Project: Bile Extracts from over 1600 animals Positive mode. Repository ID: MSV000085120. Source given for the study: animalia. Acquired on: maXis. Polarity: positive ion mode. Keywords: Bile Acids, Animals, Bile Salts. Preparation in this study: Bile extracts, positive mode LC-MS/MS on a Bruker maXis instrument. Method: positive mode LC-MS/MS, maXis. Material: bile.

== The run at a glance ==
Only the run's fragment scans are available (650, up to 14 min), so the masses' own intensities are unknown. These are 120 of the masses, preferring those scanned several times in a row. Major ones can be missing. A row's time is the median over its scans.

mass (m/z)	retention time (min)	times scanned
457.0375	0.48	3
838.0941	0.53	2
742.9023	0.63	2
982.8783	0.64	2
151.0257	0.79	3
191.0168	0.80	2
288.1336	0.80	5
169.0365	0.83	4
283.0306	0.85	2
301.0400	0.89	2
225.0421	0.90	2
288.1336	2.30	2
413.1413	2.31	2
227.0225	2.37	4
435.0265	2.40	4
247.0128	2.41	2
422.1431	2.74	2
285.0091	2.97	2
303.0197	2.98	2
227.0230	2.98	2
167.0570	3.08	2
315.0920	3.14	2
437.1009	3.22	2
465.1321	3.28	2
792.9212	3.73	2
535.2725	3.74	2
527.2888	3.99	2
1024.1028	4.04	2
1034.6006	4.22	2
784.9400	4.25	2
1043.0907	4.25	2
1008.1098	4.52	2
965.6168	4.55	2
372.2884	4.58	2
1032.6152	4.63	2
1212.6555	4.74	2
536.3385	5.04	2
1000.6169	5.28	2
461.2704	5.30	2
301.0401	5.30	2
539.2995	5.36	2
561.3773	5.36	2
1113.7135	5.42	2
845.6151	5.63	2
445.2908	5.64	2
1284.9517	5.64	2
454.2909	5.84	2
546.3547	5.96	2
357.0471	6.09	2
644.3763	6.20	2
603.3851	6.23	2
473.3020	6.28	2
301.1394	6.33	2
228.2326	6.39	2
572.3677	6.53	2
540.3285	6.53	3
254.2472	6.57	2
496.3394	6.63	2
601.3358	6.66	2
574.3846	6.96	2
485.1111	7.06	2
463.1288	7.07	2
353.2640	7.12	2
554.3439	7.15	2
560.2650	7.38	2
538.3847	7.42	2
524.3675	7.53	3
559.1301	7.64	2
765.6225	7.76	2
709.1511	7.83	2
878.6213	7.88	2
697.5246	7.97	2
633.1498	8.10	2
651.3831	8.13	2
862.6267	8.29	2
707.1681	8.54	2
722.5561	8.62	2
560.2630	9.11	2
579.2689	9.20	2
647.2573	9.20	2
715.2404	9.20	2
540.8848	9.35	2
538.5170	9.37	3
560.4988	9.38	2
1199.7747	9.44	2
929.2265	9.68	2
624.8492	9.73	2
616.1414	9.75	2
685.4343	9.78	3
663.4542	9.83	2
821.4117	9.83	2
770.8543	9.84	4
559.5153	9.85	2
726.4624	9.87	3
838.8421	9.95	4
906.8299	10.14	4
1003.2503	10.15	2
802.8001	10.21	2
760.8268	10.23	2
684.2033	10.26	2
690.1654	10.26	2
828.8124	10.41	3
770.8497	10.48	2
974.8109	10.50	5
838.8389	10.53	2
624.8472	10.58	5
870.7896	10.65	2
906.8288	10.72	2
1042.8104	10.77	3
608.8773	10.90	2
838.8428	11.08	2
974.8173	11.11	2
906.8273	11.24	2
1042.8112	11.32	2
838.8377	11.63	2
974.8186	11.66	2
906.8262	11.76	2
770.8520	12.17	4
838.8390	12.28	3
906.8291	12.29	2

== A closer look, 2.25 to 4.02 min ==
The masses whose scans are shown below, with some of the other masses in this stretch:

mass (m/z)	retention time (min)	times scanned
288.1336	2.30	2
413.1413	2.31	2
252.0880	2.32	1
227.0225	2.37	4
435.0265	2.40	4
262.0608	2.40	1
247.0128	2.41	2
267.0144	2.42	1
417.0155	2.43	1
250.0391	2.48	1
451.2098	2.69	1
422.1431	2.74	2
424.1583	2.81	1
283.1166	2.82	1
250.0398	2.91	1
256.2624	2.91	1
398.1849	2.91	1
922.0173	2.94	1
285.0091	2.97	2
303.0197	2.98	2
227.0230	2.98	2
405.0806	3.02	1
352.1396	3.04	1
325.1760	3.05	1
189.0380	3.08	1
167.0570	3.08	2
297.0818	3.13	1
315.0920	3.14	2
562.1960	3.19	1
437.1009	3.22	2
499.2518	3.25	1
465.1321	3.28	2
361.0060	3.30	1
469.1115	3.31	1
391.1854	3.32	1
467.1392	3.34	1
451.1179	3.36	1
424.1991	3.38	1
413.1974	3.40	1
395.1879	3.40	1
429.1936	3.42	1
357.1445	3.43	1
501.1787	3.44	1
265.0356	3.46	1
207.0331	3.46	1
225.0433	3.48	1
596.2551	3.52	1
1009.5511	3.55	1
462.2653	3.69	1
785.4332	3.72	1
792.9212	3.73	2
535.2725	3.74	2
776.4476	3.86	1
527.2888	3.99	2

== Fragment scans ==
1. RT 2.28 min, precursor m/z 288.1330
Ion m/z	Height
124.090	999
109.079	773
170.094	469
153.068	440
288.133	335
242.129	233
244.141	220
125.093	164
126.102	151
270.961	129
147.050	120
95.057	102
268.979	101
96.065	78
Best ion formula, uncertain: C15H18N3O3+.

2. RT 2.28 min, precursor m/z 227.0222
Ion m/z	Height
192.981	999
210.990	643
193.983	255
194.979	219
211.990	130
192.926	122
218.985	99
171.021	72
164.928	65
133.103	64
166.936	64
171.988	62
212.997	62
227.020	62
Reads as inorganic or metal-containing ion. This scan alone may not settle the call. Confidence 0.78.

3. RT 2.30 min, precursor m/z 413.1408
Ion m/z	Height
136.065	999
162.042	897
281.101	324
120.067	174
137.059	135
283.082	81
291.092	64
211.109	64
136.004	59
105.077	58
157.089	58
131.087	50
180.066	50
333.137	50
Likely N6-Threonylcarbamoyladenosine, CC(O)C(NC(=O)Nc1ncnc2c1ncn2C1OC(CO)C(O)C1O)C(=O)O (C15H20N6O8, [M+H]+). Confidence 0.74. Likely class: Purine nucleosides.
Annotated peaks:
  291.092: C9H15N4O7+
  211.109: C10H15N2O3+
  180.066: C9H10NO3+
  162.042: C6H4N5O+
Structure candidates for C15H20N6O8 [M+H]+, most likely first:
  N6-Threonylcarbamoyladenosine, CC(O)C(NC(=O)Nc1ncnc2c1ncn2C1OC(CO)C(O)C1O)C(=O)O (74%)
  not listed (26%)

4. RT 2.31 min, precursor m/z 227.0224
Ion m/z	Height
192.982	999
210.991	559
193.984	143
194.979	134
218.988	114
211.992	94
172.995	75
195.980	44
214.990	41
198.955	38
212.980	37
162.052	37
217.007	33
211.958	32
Reads as inorganic or metal-containing ion. Confidence 0.80.

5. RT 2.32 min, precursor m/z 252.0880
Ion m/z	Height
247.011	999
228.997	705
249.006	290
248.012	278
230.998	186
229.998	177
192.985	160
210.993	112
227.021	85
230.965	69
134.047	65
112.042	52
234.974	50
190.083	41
Ion formula C12H14NO5+; adduct and structure open. This scan alone may not settle the call. Some main peaks are unassigned, so the spectrum may be mixed.

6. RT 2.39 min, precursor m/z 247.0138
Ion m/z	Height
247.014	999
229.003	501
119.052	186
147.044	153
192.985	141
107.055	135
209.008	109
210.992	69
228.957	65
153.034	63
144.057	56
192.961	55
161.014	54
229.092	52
Losses from the precursor: H2O to 229.003, 2 H2O to 210.992, C3H2O3 to 161.014.

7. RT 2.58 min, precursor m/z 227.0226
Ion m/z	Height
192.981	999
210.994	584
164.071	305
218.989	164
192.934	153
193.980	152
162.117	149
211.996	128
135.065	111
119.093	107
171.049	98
Reads as inorganic or metal-containing ion. This scan alone may not settle the call. Confidence 0.76.

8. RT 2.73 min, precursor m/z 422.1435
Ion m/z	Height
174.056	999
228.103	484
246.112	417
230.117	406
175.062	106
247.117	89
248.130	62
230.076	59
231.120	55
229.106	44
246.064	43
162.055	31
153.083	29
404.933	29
Best ion formula, uncertain: C20H24NO9+. Confidence 0.62.
Annotated peaks:
  248.130: C14H18NO3+
  246.112: C14H16NO3+
  230.117: C14H16NO2+
  228.103: C14H14NO2+
  174.056: C10H8NO2+

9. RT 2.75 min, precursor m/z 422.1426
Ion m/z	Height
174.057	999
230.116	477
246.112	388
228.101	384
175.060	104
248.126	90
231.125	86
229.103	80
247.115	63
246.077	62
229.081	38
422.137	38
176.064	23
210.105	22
Best ion formula, uncertain: C20H24NO9+. Confidence 0.62.
Annotated peaks:
  246.112: C14H16NO3+
  246.077: C13H12NO4+
  230.116: C14H16NO2+
  228.101: C14H14NO2+

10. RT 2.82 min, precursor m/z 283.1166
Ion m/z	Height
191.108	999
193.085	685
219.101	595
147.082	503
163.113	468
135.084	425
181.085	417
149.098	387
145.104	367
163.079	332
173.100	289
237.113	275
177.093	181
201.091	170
Ion C14H19O6+, likely [M+H]+ of C14H18O6; structure open. Confidence 0.81.
Annotated peaks:
  237.113: C13H17O4+
  219.101: C13H15O3+
  201.091: C13H13O2+
  193.085: C11H13O3+
  191.108: C12H15O2+
  181.085: C10H13O3+
  163.113: C11H15O+

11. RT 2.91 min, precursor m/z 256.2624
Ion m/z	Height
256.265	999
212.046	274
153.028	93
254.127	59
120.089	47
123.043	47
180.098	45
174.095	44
Best ion formula, uncertain: C16H34NO+.

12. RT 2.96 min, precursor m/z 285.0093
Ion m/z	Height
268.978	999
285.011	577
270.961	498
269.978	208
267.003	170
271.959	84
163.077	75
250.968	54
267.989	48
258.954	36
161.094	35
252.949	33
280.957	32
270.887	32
Reads as inorganic or metal-containing ion. Confidence 0.80.

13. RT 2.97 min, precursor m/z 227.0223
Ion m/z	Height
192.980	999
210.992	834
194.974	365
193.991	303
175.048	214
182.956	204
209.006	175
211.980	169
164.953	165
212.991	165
Reads as inorganic or metal-containing ion. Confidence 0.80.

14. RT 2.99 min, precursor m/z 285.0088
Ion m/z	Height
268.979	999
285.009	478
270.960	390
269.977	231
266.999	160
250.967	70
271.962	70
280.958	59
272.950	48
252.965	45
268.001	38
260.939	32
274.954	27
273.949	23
Reads as inorganic or metal-containing ion. Confidence 0.80.

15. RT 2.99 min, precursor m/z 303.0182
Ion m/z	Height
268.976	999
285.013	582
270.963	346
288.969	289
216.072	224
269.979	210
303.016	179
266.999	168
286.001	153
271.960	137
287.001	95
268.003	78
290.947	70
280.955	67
Best ion formula, uncertain: C12H12KN2O3S+. This ion alone may not settle the call. Some main peaks are unassigned, so the spectrum may be mixed.

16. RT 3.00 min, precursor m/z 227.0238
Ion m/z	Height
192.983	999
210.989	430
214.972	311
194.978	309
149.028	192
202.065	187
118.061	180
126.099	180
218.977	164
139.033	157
Reads as inorganic or metal-containing ion. This scan alone may not settle the call. Confidence 0.78.

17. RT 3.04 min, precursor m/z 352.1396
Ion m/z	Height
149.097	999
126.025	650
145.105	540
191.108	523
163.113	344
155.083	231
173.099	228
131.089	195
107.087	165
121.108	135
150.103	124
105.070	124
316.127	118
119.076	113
Low-mass fragments fit 107.087 C8H11+.

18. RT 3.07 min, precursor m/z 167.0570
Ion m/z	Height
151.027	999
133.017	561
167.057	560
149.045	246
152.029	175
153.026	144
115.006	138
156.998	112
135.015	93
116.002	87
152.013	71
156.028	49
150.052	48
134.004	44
Best ion formula, uncertain: C6H15OS2+. This ion alone may not settle the call. Some main peaks are unassigned, so the spectrum may be mixed.

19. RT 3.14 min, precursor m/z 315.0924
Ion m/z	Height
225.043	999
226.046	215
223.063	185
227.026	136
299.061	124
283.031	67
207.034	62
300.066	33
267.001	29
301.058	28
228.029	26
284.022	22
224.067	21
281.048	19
Reads as siloxane background ion. Confidence 0.95.

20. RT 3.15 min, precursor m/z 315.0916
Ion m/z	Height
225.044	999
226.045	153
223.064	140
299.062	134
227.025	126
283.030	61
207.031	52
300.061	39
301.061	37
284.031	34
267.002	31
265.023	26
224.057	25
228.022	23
Reads as siloxane background ion. Confidence 0.95.

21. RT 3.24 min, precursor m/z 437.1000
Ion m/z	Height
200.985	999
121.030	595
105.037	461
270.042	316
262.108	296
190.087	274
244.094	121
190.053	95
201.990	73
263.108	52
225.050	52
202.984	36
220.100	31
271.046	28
Ranked ion formulas (unconfirmed): C19H21N2O8S+, score 0.16.

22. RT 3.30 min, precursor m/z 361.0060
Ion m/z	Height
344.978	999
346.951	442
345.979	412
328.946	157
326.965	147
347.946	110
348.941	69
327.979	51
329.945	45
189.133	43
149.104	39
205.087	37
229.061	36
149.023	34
Reads as inorganic or metal-containing ion. Confidence 0.80.

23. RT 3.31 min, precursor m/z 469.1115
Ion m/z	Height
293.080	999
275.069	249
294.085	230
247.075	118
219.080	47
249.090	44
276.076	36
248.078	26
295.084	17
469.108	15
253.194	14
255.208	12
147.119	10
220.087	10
Best ion formula, uncertain: C22H22NaO10+. This scan alone may not settle the call. Confidence 0.69.
Annotated peaks:
  469.108: C22H22NaO10+ precursor
  293.080: C16H14NaO4+

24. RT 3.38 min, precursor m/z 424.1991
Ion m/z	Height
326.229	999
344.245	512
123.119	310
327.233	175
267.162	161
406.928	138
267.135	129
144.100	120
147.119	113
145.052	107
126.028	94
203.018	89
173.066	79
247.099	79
Losses from the precursor: SO3 to 344.245.

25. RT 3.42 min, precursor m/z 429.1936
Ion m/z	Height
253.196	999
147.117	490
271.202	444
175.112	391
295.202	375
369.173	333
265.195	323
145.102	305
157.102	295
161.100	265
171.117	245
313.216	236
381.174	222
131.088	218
Losses from the precursor: C2H4O2 to 369.173. Low-mass fragments fit 171.117 C13H15+, 157.102 C12H13+, 147.117 C11H15+, 145.102 C11H13+. Ranked ion formulas (unconfirmed): C22H29N4O3S+, score 0.17.

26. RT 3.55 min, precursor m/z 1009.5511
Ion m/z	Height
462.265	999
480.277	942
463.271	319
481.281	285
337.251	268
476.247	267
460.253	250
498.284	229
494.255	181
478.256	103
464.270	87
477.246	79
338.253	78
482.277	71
Best ion formula, uncertain: C52H85N2O13S2+. This ion alone may not settle the call. Confidence 0.64.

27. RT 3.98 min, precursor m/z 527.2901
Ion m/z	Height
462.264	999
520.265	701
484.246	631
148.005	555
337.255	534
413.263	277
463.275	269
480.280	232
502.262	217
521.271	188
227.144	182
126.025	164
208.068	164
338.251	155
Losses from the precursor: CH2O2 + H2O to 463.275.

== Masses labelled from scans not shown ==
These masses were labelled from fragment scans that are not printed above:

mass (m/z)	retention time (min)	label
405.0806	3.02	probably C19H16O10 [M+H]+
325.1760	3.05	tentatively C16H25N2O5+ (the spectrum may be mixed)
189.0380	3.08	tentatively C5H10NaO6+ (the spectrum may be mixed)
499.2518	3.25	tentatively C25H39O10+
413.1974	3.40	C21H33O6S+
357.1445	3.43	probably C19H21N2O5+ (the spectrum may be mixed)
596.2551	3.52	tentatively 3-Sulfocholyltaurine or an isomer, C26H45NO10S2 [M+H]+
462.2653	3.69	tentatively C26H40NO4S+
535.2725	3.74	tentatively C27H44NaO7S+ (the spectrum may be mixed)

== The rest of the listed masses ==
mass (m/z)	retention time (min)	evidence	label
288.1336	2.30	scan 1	tentatively C15H18N3O3+
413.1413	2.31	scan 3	likely N6-Threonylcarbamoyladenosine, C15H20N6O8 [M+H]+
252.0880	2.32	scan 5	probably C12H14NO5+ (the spectrum may be mixed)
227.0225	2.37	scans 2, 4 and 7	probably an inorganic or metal-containing ion
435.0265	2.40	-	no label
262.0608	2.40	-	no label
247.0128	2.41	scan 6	no label
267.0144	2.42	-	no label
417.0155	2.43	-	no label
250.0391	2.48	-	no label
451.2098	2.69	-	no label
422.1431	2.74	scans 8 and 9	tentatively C20H24NO9+
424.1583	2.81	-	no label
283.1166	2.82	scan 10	probably C14H18O6 [M+H]+
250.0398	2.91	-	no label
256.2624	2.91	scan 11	tentatively C16H34NO+
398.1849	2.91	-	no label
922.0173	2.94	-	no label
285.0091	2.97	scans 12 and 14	probably an inorganic or metal-containing ion
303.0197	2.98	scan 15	tentatively C12H12KN2O3S+ (the spectrum may be mixed)
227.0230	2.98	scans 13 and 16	probably an inorganic or metal-containing ion
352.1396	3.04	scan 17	no label
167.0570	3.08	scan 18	tentatively C6H15OS2+ (the spectrum may be mixed)
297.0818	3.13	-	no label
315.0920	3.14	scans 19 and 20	probably a siloxane background ion
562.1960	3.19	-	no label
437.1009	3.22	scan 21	no label
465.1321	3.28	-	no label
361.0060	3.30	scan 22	probably an inorganic or metal-containing ion
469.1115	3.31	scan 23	tentatively C22H22NaO10+
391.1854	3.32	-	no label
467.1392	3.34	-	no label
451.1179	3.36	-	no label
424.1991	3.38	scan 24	no label
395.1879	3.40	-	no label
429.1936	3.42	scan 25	no label
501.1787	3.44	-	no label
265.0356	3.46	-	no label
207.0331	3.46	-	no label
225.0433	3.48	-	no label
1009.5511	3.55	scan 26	tentatively C52H85N2O13S2+
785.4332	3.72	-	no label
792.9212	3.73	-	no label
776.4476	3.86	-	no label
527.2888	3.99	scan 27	no label